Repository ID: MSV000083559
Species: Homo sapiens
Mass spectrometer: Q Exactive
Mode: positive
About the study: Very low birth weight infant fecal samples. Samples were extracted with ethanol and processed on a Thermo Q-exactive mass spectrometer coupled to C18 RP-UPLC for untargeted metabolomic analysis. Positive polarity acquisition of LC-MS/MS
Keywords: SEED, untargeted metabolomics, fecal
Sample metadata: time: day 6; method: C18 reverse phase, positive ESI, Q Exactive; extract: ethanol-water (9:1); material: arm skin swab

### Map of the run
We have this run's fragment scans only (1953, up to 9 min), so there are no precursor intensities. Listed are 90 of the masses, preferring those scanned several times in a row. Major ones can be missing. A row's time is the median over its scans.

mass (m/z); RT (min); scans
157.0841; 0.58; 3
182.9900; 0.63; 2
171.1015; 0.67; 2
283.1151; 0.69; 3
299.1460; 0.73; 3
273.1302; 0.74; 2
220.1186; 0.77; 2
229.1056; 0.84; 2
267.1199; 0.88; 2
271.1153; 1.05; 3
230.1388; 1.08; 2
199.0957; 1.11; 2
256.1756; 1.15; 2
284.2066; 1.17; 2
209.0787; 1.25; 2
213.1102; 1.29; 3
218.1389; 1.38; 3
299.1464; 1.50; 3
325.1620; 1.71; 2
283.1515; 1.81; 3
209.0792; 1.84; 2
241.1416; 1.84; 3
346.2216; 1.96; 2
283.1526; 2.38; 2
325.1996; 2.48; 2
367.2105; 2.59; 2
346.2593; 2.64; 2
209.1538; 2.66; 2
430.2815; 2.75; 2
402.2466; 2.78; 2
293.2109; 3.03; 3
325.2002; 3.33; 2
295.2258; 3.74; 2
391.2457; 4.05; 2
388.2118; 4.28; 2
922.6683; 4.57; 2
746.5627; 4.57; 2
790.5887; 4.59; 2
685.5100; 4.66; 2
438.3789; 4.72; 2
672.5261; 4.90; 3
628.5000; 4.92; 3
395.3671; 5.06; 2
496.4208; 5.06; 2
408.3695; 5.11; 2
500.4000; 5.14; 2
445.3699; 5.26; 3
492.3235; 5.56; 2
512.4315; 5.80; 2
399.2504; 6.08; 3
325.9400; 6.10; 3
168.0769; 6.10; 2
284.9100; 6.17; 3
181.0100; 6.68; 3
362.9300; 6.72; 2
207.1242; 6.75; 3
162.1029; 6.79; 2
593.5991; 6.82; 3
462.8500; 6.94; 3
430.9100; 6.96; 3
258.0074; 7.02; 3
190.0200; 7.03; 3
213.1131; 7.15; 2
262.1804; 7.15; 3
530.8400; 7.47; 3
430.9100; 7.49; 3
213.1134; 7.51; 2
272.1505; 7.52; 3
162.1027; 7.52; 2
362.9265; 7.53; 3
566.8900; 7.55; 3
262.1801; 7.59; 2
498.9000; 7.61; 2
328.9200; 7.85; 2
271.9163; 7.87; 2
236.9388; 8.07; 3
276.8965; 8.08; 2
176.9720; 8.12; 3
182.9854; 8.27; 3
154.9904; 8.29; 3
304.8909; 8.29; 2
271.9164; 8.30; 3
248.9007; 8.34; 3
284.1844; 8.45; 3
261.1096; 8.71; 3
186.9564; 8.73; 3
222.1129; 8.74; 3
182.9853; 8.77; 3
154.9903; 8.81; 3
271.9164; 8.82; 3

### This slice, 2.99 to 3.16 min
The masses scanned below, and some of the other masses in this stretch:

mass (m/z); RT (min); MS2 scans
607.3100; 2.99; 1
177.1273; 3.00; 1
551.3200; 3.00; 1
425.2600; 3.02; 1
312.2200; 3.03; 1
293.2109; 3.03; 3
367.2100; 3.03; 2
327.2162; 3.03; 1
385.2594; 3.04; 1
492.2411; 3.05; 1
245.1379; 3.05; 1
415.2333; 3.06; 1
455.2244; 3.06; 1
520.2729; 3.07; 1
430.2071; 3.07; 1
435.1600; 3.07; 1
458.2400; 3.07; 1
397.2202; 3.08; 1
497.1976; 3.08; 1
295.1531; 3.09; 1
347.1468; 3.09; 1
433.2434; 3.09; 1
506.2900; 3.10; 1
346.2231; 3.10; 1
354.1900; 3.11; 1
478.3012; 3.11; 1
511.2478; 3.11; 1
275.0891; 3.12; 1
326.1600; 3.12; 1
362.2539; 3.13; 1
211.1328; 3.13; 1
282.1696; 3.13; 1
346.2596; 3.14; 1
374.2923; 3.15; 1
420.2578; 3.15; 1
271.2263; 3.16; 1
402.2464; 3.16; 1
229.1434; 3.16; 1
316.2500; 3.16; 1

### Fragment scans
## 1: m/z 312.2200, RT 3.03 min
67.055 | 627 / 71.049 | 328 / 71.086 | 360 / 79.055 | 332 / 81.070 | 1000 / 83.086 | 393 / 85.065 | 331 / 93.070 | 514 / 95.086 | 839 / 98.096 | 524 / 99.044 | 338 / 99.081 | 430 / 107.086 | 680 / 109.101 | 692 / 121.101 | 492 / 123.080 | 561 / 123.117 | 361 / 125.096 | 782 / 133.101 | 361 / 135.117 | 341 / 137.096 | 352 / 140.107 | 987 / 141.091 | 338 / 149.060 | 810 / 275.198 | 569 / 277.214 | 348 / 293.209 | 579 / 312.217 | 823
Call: Tentative composition C17H30NO4+.
Fragment ions: m/z 67.055 C5H7+; m/z 71.049 C4H7O+; m/z 71.086 C5H11+; m/z 79.055 C6H7+; m/z 81.070 C6H9+; m/z 83.086 C6H11+; m/z 85.065 C5H9O+; m/z 93.070 C7H9+; m/z 95.086 C7H11+; m/z 98.096 C6H12N+; m/z 99.044 C5H7O2+; m/z 99.081 C6H11O+; m/z 107.086 C8H11+; m/z 109.101 C8H13+; m/z 121.101 C9H13+ loss of C8H17NO4; m/z 123.080 C8H11O+ loss of C9H19NO3; m/z 123.117 C9H15+ loss of C8H15NO4; m/z 125.096 C8H13O+ loss of C9H17NO3; m/z 133.101 C10H13+ loss of C7H17NO4; m/z 135.117 C10H15+ loss of C7H15NO4; m/z 137.096 C9H13O+ loss of C8H17NO3; m/z 140.107 C8H14NO+ loss of C9H16O3; m/z 141.091 C8H13O2+ loss of C9H17NO2; m/z 149.060 C9H9O2+; m/z 312.217 C17H30NO4+ (precursor)

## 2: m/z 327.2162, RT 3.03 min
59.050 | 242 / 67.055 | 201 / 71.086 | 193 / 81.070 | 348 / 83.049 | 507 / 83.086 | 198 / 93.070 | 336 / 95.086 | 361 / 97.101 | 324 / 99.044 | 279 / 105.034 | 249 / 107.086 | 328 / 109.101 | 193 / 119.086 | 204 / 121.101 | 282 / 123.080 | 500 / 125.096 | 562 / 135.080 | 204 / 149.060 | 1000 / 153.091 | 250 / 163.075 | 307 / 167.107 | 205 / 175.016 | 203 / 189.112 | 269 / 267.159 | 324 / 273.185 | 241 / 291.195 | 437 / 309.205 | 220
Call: The ion is C18H31O5+.
Fragment ions: m/z 59.050 C3H7O+; m/z 67.055 C5H7+; m/z 71.086 C5H11+; m/z 81.070 C6H9+; m/z 83.049 C5H7O+; m/z 83.086 C6H11+; m/z 93.070 C7H9+; m/z 95.086 C7H11+; m/z 97.101 C7H13+; m/z 99.044 C5H7O2+; m/z 105.034 C7H5O+; m/z 107.086 C8H11+; m/z 109.101 C8H13+; m/z 119.086 C9H11+; m/z 121.101 C9H13+; m/z 123.080 C8H11O+; m/z 125.096 C8H13O+; m/z 135.080 C9H11O+ loss of C9H20O4; m/z 149.060 C9H9O2+; m/z 153.091 C9H13O2+ loss of C9H18O3; m/z 163.075 C10H11O2+; m/z 167.107 C10H15O2+ loss of C8H16O3; m/z 189.112 C9H17O4+ loss of C9H14O; m/z 267.159 C15H23O4+ loss of C3H8O; m/z 273.185 C18H25O2+ loss of 3 H2O; m/z 291.195 C18H27O3+ loss of 2 H2O; m/z 309.205 C18H29O4+ loss of H2O

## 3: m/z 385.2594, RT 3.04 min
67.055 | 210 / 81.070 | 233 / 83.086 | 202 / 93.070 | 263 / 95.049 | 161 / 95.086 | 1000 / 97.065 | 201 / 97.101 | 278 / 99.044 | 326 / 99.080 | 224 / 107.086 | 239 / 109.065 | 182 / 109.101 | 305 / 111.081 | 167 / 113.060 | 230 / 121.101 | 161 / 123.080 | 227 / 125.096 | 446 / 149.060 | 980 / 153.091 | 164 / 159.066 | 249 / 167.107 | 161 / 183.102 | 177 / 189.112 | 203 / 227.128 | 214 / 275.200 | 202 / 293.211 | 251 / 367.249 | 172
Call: Tentative composition C21H37O6+.
Fragment ions: m/z 67.055 C5H7+; m/z 81.070 C6H9+; m/z 83.086 C6H11+; m/z 93.070 C7H9+; m/z 95.049 C6H7O+; m/z 95.086 C7H11+; m/z 97.065 C6H9O+; m/z 97.101 C7H13+; m/z 99.044 C5H7O2+; m/z 99.080 C6H11O+; m/z 107.086 C8H11+; m/z 109.065 C7H9O+; m/z 109.101 C8H13+; m/z 111.081 C7H11O+; m/z 113.060 C6H9O2+; m/z 121.101 C9H13+; m/z 123.080 C8H11O+; m/z 125.096 C8H13O+; m/z 149.060 C9H9O2+; m/z 153.091 C9H13O2+; m/z 159.066 C7H11O4+; m/z 167.107 C10H15O2+; m/z 183.102 C10H15O3+; m/z 189.112 C9H17O4+ loss of C12H20O2; m/z 227.128 C12H19O4+ loss of C9H18O2; m/z 275.200 C18H27O2+; m/z 293.211 C18H29O3+ loss of C3H8O3; m/z 367.249 C21H35O5+ loss of H2O

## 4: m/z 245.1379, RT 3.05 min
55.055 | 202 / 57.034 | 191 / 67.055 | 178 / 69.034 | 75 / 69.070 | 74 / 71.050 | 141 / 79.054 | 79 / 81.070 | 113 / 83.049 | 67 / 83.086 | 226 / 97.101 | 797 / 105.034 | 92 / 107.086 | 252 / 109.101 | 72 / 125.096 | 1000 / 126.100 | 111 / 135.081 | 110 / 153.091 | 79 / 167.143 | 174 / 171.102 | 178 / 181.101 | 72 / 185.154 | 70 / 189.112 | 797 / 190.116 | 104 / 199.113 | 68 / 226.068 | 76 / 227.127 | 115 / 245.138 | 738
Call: The ion is C12H21O5+.
Fragment ions: m/z 55.055 C4H7+ loss of C8H14O5; m/z 57.034 C3H5O+ loss of C9H16O4; m/z 67.055 C5H7+ loss of C7H14O5; m/z 69.034 C4H5O+ loss of C8H16O4; m/z 69.070 C5H9+ loss of C7H12O5; m/z 71.050 C4H7O+ loss of C8H14O4; m/z 79.054 C6H7+ loss of C6H14O5; m/z 81.070 C6H9+ loss of C6H12O5; m/z 83.049 C5H7O+ loss of C7H14O4; m/z 83.086 C6H11+ loss of C6H10O5; m/z 97.101 C7H13+ loss of C5H8O5; m/z 105.034 C7H5O+; m/z 107.086 C8H11+ loss of C4H10O5; m/z 109.101 C8H13+ loss of C4H8O5; m/z 125.096 C8H13O+ loss of C4H8O4; m/z 135.081 C9H11O+; m/z 153.091 C9H13O2+ loss of C3H8O3; m/z 167.143 C11H19O+ loss of CH2O4; m/z 171.102 C9H15O3+ loss of C3H6O2; m/z 189.112 C9H17O4+ loss of C3H4O; m/z 227.127 C12H19O4+ loss of H2O; m/z 245.138 C12H21O5+ (precursor)

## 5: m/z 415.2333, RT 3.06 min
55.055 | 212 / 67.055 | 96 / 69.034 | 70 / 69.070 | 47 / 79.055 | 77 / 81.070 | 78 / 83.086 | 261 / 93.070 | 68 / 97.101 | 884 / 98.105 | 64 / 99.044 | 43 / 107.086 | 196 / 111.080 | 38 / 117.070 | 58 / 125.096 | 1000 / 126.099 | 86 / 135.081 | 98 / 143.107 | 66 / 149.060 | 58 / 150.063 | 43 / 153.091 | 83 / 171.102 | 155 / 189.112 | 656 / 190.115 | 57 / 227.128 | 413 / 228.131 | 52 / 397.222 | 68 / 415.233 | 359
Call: The ion is C21H35O8+.
Fragment ions: m/z 55.055 C4H7+; m/z 67.055 C5H7+; m/z 69.034 C4H5O+; m/z 69.070 C5H9+; m/z 79.055 C6H7+; m/z 81.070 C6H9+; m/z 83.086 C6H11+; m/z 93.070 C7H9+; m/z 97.101 C7H13+; m/z 99.044 C5H7O2+; m/z 107.086 C8H11+; m/z 117.070 C9H9+; m/z 125.096 C8H13O+; m/z 135.081 C9H11O+; m/z 143.107 C8H15O2+; m/z 149.060 C9H9O2+; m/z 153.091 C9H13O2+; m/z 171.102 C9H15O3+; m/z 189.112 C9H17O4+; m/z 227.128 C12H19O4+ loss of C9H16O4; m/z 397.222 C21H33O7+ loss of H2O; m/z 415.233 C21H35O8+ (precursor)

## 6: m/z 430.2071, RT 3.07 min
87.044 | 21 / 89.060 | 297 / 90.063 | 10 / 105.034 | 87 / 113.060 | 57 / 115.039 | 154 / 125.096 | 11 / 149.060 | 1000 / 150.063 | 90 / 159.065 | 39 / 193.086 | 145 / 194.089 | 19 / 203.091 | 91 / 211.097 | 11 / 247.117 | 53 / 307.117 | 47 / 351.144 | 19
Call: Likely formula C20H28O9 ([M+NH4]+, ion C20H32NO9+). Class: Benzene and substituted derivatives.
Fragment ions: m/z 89.060 C4H9O2+; m/z 105.034 C7H5O+; m/z 113.060 C6H9O2+; m/z 115.039 C5H7O3+; m/z 149.060 C9H9O2+; m/z 193.086 C11H13O3+; m/z 203.091 C9H15O5+; m/z 247.117 C11H19O6+ loss of C9H13NO3
Structure candidates for C20H28O9 [M+NH4]+, most likely first: 12% O=C(CCCC(=O)OCCOCCOC(=O)c1ccccc1)OCCOCCO (in silico); 88% something else

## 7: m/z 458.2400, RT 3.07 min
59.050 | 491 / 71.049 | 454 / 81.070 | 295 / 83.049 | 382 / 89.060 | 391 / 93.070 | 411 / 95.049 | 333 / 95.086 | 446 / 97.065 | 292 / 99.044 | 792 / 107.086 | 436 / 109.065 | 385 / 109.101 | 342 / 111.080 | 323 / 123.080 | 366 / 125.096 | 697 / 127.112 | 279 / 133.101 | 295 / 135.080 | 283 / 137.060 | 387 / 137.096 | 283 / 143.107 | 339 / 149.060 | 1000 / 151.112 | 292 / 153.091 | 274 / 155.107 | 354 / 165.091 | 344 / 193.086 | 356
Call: Likely formula C22H32O9 ([M+NH4]+, ion C22H36NO9+). This scan alone may not settle the call.
Fragment ions: m/z 59.050 C3H7O+; m/z 71.049 C4H7O+; m/z 81.070 C6H9+; m/z 83.049 C5H7O+; m/z 89.060 C4H9O2+; m/z 93.070 C7H9+; m/z 95.049 C6H7O+; m/z 95.086 C7H11+; m/z 97.065 C6H9O+; m/z 99.044 C5H7O2+; m/z 107.086 C8H11+; m/z 109.065 C7H9O+; m/z 109.101 C8H13+; m/z 111.080 C7H11O+; m/z 123.080 C8H11O+; m/z 125.096 C8H13O+; m/z 127.112 C8H15O+; m/z 133.101 C10H13+; m/z 135.080 C9H11O+; m/z 137.060 C8H9O2+; m/z 137.096 C9H13O+; m/z 143.107 C8H15O2+; m/z 149.060 C9H9O2+; m/z 151.112 C10H15O+; m/z 153.091 C9H13O2+; m/z 155.107 C9H15O2+; m/z 165.091 C10H13O2+; m/z 193.086 C11H13O3+

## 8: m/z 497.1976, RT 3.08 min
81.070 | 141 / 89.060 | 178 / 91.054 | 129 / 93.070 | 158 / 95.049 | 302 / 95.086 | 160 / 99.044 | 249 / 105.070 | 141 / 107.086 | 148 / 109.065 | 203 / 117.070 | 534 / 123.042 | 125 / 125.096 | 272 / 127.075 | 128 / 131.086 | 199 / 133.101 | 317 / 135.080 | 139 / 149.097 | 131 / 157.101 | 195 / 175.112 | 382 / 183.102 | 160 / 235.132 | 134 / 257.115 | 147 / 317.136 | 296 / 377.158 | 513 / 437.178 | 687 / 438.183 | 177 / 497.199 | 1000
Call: Likely formula C22H34O11 ([M+Na]+, ion C22H34NaO11+).
Fragment ions: m/z 81.070 C6H9+; m/z 89.060 C4H9O2+; m/z 91.054 C7H7+; m/z 93.070 C7H9+; m/z 95.049 C6H7O+; m/z 95.086 C7H11+; m/z 99.044 C5H7O2+; m/z 105.070 C8H9+; m/z 107.086 C8H11+; m/z 109.065 C7H9O+; m/z 117.070 C9H9+; m/z 123.042 C5H8NaO2+; m/z 125.096 C8H13O+; m/z 127.075 C7H11O2+; m/z 131.086 C10H11+; m/z 133.101 C10H13+; m/z 135.080 C9H11O+; m/z 149.097 C10H13O+; m/z 157.101 C12H13+; m/z 175.112 C12H15O+; m/z 183.102 C10H15O3+; m/z 235.132 C14H19O3+; m/z 257.115 C14H18NaO3+; m/z 317.136 C16H22NaO5+ loss of C6H12O6; m/z 437.178 C20H30NaO9+ loss of C2H4O2; m/z 497.199 C22H34NaO11+ (precursor)

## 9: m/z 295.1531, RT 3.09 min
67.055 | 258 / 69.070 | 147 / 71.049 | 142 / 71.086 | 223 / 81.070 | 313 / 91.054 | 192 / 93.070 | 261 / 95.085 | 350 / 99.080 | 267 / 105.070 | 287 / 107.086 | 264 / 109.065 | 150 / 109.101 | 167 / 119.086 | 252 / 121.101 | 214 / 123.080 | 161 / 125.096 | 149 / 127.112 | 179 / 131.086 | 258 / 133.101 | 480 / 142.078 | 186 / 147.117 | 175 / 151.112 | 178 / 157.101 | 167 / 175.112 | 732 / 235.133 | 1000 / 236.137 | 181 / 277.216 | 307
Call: Likely formula C16H22O5 ([M+H]+, ion C16H23O5+).
Fragment ions: m/z 67.055 C5H7+; m/z 69.070 C5H9+; m/z 71.049 C4H7O+; m/z 71.086 C5H11+; m/z 81.070 C6H9+; m/z 91.054 C7H7+; m/z 93.070 C7H9+; m/z 95.085 C7H11+; m/z 99.080 C6H11O+ loss of C10H12O4; m/z 105.070 C8H9+ loss of C8H14O5; m/z 107.086 C8H11+ loss of C8H12O5; m/z 109.065 C7H9O+ loss of C9H14O4; m/z 109.101 C8H13+ loss of C8H10O5; m/z 119.086 C9H11+ loss of C7H12O5; m/z 121.101 C9H13+ loss of C7H10O5; m/z 123.080 C8H11O+ loss of C8H12O4; m/z 125.096 C8H13O+ loss of C8H10O4; m/z 127.112 C8H15O+ loss of C8H8O4; m/z 131.086 C10H11+ loss of C6H12O5; m/z 133.101 C10H13+ loss of C6H10O5; m/z 142.078 C11H10+•; m/z 147.117 C11H15+ loss of C5H8O5; m/z 151.112 C10H15O+ loss of C6H8O4; m/z 157.101 C12H13+ loss of C4H10O5; m/z 175.112 C12H15O+ loss of C4H8O4; m/z 235.133 C14H19O3+ loss of C2H4O2

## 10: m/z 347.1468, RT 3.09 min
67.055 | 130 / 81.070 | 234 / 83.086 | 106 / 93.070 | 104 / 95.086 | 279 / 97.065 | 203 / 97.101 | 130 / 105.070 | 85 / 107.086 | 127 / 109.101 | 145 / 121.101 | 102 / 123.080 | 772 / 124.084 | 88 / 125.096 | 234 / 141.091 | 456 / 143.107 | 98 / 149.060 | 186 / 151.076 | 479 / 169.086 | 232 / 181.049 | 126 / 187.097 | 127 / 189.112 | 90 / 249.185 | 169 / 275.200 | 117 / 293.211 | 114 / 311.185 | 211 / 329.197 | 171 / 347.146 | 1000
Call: Tentative composition C17H24NaO6+. This ion alone may not settle the call.
Fragment ions: m/z 67.055 C5H7+; m/z 81.070 C6H9+; m/z 83.086 C6H11+; m/z 93.070 C7H9+; m/z 95.086 C7H11+; m/z 97.065 C6H9O+; m/z 97.101 C7H13+; m/z 105.070 C8H9+; m/z 107.086 C8H11+; m/z 109.101 C8H13+; m/z 121.101 C9H13+; m/z 123.080 C8H11O+; m/z 125.096 C8H13O+; m/z 141.091 C8H13O2+; m/z 143.107 C8H15O2+; m/z 149.060 C9H9O2+ loss of C8H15NaO4; m/z 151.076 C9H11O2+ loss of C8H13NaO4; m/z 169.086 C9H13O3+ loss of C8H11NaO3; m/z 181.049 C9H9O4+ loss of C8H15NaO2; m/z 187.097 C9H15O4+ loss of C8H9NaO2; m/z 189.112 C9H17O4+ loss of C8H7NaO2; m/z 347.146 C17H24NaO6+ (precursor)

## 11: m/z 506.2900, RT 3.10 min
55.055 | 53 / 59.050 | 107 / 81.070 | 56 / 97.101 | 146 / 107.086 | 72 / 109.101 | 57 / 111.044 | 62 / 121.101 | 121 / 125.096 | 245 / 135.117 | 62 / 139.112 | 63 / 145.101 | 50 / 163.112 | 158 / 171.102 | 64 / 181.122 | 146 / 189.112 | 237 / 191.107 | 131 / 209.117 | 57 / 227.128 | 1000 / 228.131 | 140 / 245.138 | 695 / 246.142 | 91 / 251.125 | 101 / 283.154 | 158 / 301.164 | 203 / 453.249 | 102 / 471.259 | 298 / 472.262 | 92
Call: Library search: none. Formula: undetermined. By mass alone: 135.117 C10H15+, 121.101 C9H13+, 109.101 C8H13+, 107.086 C8H11+, 97.101 C7H13+, 81.070 C6H9+, 59.050 C3H7O+, 55.055 C4H7+.

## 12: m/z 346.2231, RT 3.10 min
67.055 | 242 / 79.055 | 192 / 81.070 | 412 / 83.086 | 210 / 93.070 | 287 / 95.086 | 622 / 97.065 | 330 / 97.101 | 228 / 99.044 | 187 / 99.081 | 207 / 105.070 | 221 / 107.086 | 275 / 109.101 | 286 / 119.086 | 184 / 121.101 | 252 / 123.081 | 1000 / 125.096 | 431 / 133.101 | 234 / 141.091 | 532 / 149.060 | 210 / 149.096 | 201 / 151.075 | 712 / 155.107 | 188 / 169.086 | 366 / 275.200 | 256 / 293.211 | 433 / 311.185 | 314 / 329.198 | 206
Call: Likely formula C17H28O6 ([M+NH4]+, ion C17H32NO6+).
Fragment ions: m/z 67.055 C5H7+; m/z 79.055 C6H7+; m/z 81.070 C6H9+; m/z 83.086 C6H11+; m/z 93.070 C7H9+; m/z 95.086 C7H11+; m/z 97.065 C6H9O+; m/z 97.101 C7H13+; m/z 99.044 C5H7O2+; m/z 99.081 C6H11O+; m/z 105.070 C8H9+; m/z 107.086 C8H11+; m/z 109.101 C8H13+; m/z 119.086 C9H11+; m/z 121.101 C9H13+; m/z 123.081 C8H11O+; m/z 125.096 C8H13O+; m/z 133.101 C10H13+; m/z 141.091 C8H13O2+; m/z 149.060 C9H9O2+; m/z 149.096 C10H13O+; m/z 151.075 C9H11O2+; m/z 155.107 C9H15O2+ loss of C8H17NO4; m/z 169.086 C9H13O3+ loss of C8H19NO3; m/z 311.185 C17H27O5+ loss of H2O + NH3; m/z 329.198 C17H29O6+ loss of NH3

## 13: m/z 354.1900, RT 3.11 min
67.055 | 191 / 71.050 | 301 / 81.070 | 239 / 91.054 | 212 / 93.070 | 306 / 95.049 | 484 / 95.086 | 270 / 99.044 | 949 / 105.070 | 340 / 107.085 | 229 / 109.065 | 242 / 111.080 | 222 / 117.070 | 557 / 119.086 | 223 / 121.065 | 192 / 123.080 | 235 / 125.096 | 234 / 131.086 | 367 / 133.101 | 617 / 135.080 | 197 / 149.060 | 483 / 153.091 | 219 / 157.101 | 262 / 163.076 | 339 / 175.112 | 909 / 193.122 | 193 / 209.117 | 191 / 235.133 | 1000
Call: The ion is C18H28NO6+. This scan alone may not settle the call.
Fragment ions: m/z 67.055 C5H7+; m/z 71.050 C4H7O+; m/z 81.070 C6H9+; m/z 91.054 C7H7+; m/z 93.070 C7H9+; m/z 95.049 C6H7O+; m/z 95.086 C7H11+; m/z 99.044 C5H7O2+; m/z 105.070 C8H9+; m/z 107.085 C8H11+; m/z 109.065 C7H9O+; m/z 111.080 C7H11O+; m/z 117.070 C9H9+; m/z 119.086 C9H11+; m/z 121.065 C8H9O+; m/z 123.080 C8H11O+; m/z 125.096 C8H13O+; m/z 131.086 C10H11+; m/z 133.101 C10H13+; m/z 135.080 C9H11O+; m/z 149.060 C9H9O2+; m/z 153.091 C9H13O2+; m/z 157.101 C12H13+ loss of C6H15NO6; m/z 163.076 C10H11O2+ loss of C8H17NO4; m/z 175.112 C12H15O+ loss of C6H13NO5; m/z 193.122 C12H17O2+ loss of C6H11NO4; m/z 209.117 C12H17O3+ loss of C6H11NO3; m/z 235.133 C14H19O3+ loss of C4H9NO3

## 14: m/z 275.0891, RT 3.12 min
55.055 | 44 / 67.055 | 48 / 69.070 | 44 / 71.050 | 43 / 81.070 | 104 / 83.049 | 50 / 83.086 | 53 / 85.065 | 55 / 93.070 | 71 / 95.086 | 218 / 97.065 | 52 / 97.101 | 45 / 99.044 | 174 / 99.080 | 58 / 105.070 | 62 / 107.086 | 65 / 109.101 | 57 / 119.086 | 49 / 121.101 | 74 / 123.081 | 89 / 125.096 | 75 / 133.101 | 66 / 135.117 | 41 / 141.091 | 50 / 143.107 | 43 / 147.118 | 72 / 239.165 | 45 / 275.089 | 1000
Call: Likely formula C13H16O5 ([M+Na]+, ion C13H16NaO5+).
Fragment ions: m/z 55.055 C4H7+; m/z 67.055 C5H7+; m/z 69.070 C5H9+; m/z 71.050 C4H7O+; m/z 81.070 C6H9+ loss of C7H7NaO5; m/z 83.049 C5H7O+ loss of C8H9NaO4; m/z 83.086 C6H11+ loss of C7H5NaO5; m/z 85.065 C5H9O+ loss of C8H7NaO4; m/z 93.070 C7H9+ loss of C6H7NaO5; m/z 95.086 C7H11+ loss of C6H5NaO5; m/z 97.065 C6H9O+ loss of C7H7NaO4; m/z 97.101 C7H13+ loss of C6H3NaO5; m/z 99.044 C5H7O2+ loss of C8H9NaO3; m/z 99.080 C6H11O+ loss of C7H5NaO4; m/z 105.070 C8H9+ loss of C5H7NaO5; m/z 107.086 C8H11+ loss of C5H5NaO5; m/z 109.101 C8H13+ loss of C5H3NaO5; m/z 119.086 C9H11+ loss of C4H5NaO5; m/z 121.101 C9H13+ loss of C4H3NaO5; m/z 123.081 C8H11O+ loss of C5H5NaO4; m/z 125.096 C8H13O+ loss of C5H3NaO4; m/z 133.101 C10H13+ loss of C3H3NaO5; m/z 135.117 C10H15+ loss of C3HNaO5; m/z 141.091 C8H13O2+ loss of C5H3NaO3; m/z 147.118 C11H15+ loss of C2HNaO5; m/z 275.089 C13H16NaO5+ (precursor)

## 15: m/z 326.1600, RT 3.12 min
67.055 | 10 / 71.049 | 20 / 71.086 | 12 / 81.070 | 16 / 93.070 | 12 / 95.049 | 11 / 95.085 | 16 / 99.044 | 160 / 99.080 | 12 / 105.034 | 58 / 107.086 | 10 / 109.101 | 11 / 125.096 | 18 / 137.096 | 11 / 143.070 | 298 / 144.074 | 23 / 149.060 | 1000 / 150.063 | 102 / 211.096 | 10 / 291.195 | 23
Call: Likely formula C16H20O6 ([M+NH4]+, ion C16H24NO6+). Class: Benzene and substituted derivatives.
Fragment ions: m/z 99.044 C5H7O2+; m/z 105.034 C7H5O+; m/z 143.070 C7H11O3+ loss of C9H13NO3; m/z 149.060 C9H9O2+ loss of C7H15NO4
Structure candidates for C16H20O6 [M+NH4]+, most likely first: 20% CC(=O)CCC(=O)OCCOCCOC(=O)c1ccccc1 (in silico); 80% something else

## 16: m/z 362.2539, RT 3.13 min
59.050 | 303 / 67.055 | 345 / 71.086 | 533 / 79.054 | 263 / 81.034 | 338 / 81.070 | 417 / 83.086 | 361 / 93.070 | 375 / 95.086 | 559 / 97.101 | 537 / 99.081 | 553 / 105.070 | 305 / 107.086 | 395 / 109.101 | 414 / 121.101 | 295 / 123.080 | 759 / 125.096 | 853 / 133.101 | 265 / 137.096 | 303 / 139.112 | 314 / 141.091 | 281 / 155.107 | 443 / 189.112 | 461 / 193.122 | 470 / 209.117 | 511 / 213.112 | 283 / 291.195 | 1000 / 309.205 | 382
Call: Likely formula C18H32O6 ([M+NH4]+, ion C18H36NO6+).
Fragment ions: m/z 59.050 C3H7O+; m/z 67.055 C5H7+; m/z 71.086 C5H11+; m/z 79.054 C6H7+; m/z 81.034 C5H5O+; m/z 81.070 C6H9+; m/z 83.086 C6H11+; m/z 93.070 C7H9+; m/z 95.086 C7H11+; m/z 97.101 C7H13+; m/z 99.081 C6H11O+; m/z 105.070 C8H9+; m/z 107.086 C8H11+; m/z 109.101 C8H13+; m/z 121.101 C9H13+; m/z 123.080 C8H11O+; m/z 125.096 C8H13O+; m/z 133.101 C10H13+; m/z 137.096 C9H13O+; m/z 139.112 C9H15O+; m/z 141.091 C8H13O2+; m/z 155.107 C9H15O2+; m/z 189.112 C9H17O4+ loss of C9H19NO2; m/z 193.122 C12H17O2+; m/z 291.195 C18H27O3+; m/z 309.205 C18H29O4+ loss of 2 H2O + NH3

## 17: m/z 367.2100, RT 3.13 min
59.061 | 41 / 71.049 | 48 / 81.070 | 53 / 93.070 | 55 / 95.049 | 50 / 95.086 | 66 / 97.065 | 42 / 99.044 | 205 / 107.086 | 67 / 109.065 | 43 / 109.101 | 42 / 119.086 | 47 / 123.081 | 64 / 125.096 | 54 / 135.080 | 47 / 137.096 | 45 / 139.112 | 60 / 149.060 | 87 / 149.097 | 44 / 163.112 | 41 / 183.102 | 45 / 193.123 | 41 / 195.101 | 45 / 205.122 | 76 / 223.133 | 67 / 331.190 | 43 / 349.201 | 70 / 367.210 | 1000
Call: Likely formula C20H30O6 ([M+H]+, ion C20H31O6+). This scan alone may not settle the call.
Fragment ions: m/z 71.049 C4H7O+; m/z 81.070 C6H9+; m/z 93.070 C7H9+; m/z 95.049 C6H7O+; m/z 95.086 C7H11+; m/z 97.065 C6H9O+; m/z 99.044 C5H7O2+; m/z 107.086 C8H11+; m/z 109.065 C7H9O+; m/z 109.101 C8H13+; m/z 119.086 C9H11+; m/z 123.081 C8H11O+; m/z 125.096 C8H13O+; m/z 135.080 C9H11O+; m/z 137.096 C9H13O+; m/z 139.112 C9H15O+; m/z 149.060 C9H9O2+; m/z 149.097 C10H13O+; m/z 163.112 C11H15O+; m/z 183.102 C10H15O3+ loss of C10H16O3; m/z 193.123 C12H17O2+ loss of C8H14O4; m/z 195.101 C11H15O3+ loss of C9H16O3; m/z 205.122 C13H17O2+ loss of C7H14O4; m/z 223.133 C13H19O3+ loss of C7H12O3; m/z 331.190 C20H27O4+ loss of 2 H2O; m/z 349.201 C20H29O5+ loss of H2O; m/z 367.210 C20H31O6+ (precursor)

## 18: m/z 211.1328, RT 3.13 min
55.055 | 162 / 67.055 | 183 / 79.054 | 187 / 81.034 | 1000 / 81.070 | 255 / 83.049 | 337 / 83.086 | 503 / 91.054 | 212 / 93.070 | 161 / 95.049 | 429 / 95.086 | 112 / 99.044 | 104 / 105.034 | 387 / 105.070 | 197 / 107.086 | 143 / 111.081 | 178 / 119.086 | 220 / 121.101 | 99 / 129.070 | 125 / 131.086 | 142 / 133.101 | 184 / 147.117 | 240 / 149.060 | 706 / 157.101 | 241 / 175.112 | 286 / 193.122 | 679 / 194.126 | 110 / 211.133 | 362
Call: The ion is C12H19O3+.
Fragment ions: m/z 55.055 C4H7+ loss of C8H12O3; m/z 67.055 C5H7+ loss of C7H12O3; m/z 79.054 C6H7+ loss of C6H12O3; m/z 81.034 C5H5O+ loss of C7H14O2; m/z 81.070 C6H9+ loss of C6H10O3; m/z 83.049 C5H7O+ loss of C7H12O2; m/z 83.086 C6H11+ loss of C6H8O3; m/z 91.054 C7H7+ loss of C5H12O3; m/z 93.070 C7H9+ loss of C5H10O3; m/z 95.049 C6H7O+ loss of C6H12O2; m/z 95.086 C7H11+ loss of C5H8O3; m/z 99.044 C5H7O2+ loss of C7H12O; m/z 105.034 C7H5O+; m/z 105.070 C8H9+ loss of C4H10O3; m/z 107.086 C8H11+ loss of C4H8O3; m/z 111.081 C7H11O+ loss of C5H8O2; m/z 119.086 C9H11+ loss of C3H8O3; m/z 121.101 C9H13+ loss of C3H6O3; m/z 129.070 C10H9+; m/z 131.086 C10H11+; m/z 133.101 C10H13+ loss of C2H6O3; m/z 147.117 C11H15+ loss of CH2O2 + H2O; m/z 149.060 C9H9O2+; m/z 157.101 C12H13+ loss of 3 H2O; m/z 175.112 C12H15O+ loss of 2 H2O; m/z 193.122 C12H17O2+ loss of H2O; m/z 211.133 C12H19O3+ (precursor)

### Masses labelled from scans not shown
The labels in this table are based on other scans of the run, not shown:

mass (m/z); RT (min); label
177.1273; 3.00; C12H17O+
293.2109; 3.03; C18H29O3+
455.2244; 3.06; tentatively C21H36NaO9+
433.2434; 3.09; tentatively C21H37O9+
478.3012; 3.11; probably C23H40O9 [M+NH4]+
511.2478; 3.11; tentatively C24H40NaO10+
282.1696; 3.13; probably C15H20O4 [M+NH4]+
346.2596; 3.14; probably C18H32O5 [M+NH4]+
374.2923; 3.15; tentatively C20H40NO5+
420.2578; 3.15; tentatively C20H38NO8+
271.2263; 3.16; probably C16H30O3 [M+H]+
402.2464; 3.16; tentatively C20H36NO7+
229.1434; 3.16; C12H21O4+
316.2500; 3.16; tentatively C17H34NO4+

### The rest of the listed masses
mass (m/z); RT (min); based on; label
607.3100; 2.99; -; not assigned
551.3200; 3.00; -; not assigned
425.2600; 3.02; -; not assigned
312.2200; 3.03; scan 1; tentatively C17H30NO4+
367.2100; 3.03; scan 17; probably C20H30O6 [M+H]+
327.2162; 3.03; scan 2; C18H31O5+
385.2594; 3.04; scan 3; tentatively C21H37O6+
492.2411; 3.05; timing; probably [M+NH4]+ of the molecule that gives 497.1976 (C22H34O11)
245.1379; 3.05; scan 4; C12H21O5+
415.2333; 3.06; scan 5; C21H35O8+
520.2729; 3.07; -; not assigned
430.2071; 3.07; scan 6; probably C20H28O9 [M+NH4]+
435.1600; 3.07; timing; probably [M+Na]+ of the molecule that gives 430.2071 (C20H28O9)
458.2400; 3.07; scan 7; probably C22H32O9 [M+NH4]+
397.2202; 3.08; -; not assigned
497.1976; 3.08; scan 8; probably C22H34O11 [M+Na]+
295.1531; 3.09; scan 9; probably C16H22O5 [M+H]+
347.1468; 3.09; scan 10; tentatively C17H24NaO6+
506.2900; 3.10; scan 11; not assigned
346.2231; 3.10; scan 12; probably C17H28O6 [M+NH4]+
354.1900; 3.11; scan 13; probably C18H28NO6+
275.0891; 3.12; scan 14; probably C13H16O5 [M+Na]+
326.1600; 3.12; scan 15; probably C16H20O6 [M+NH4]+
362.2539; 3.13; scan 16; probably C18H32O6 [M+NH4]+
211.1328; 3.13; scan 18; C12H19O3+

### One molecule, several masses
- At 3.07 min, 2 masses probably come from one molecule, C20H28O9: 430.2071 [M+NH4]+ and 435.1600 [M+Na]+.
- At 3.08 min, 2 masses probably come from one molecule, C22H34O11: 497.1976 [M+Na]+ and 492.2411 [M+NH4]+.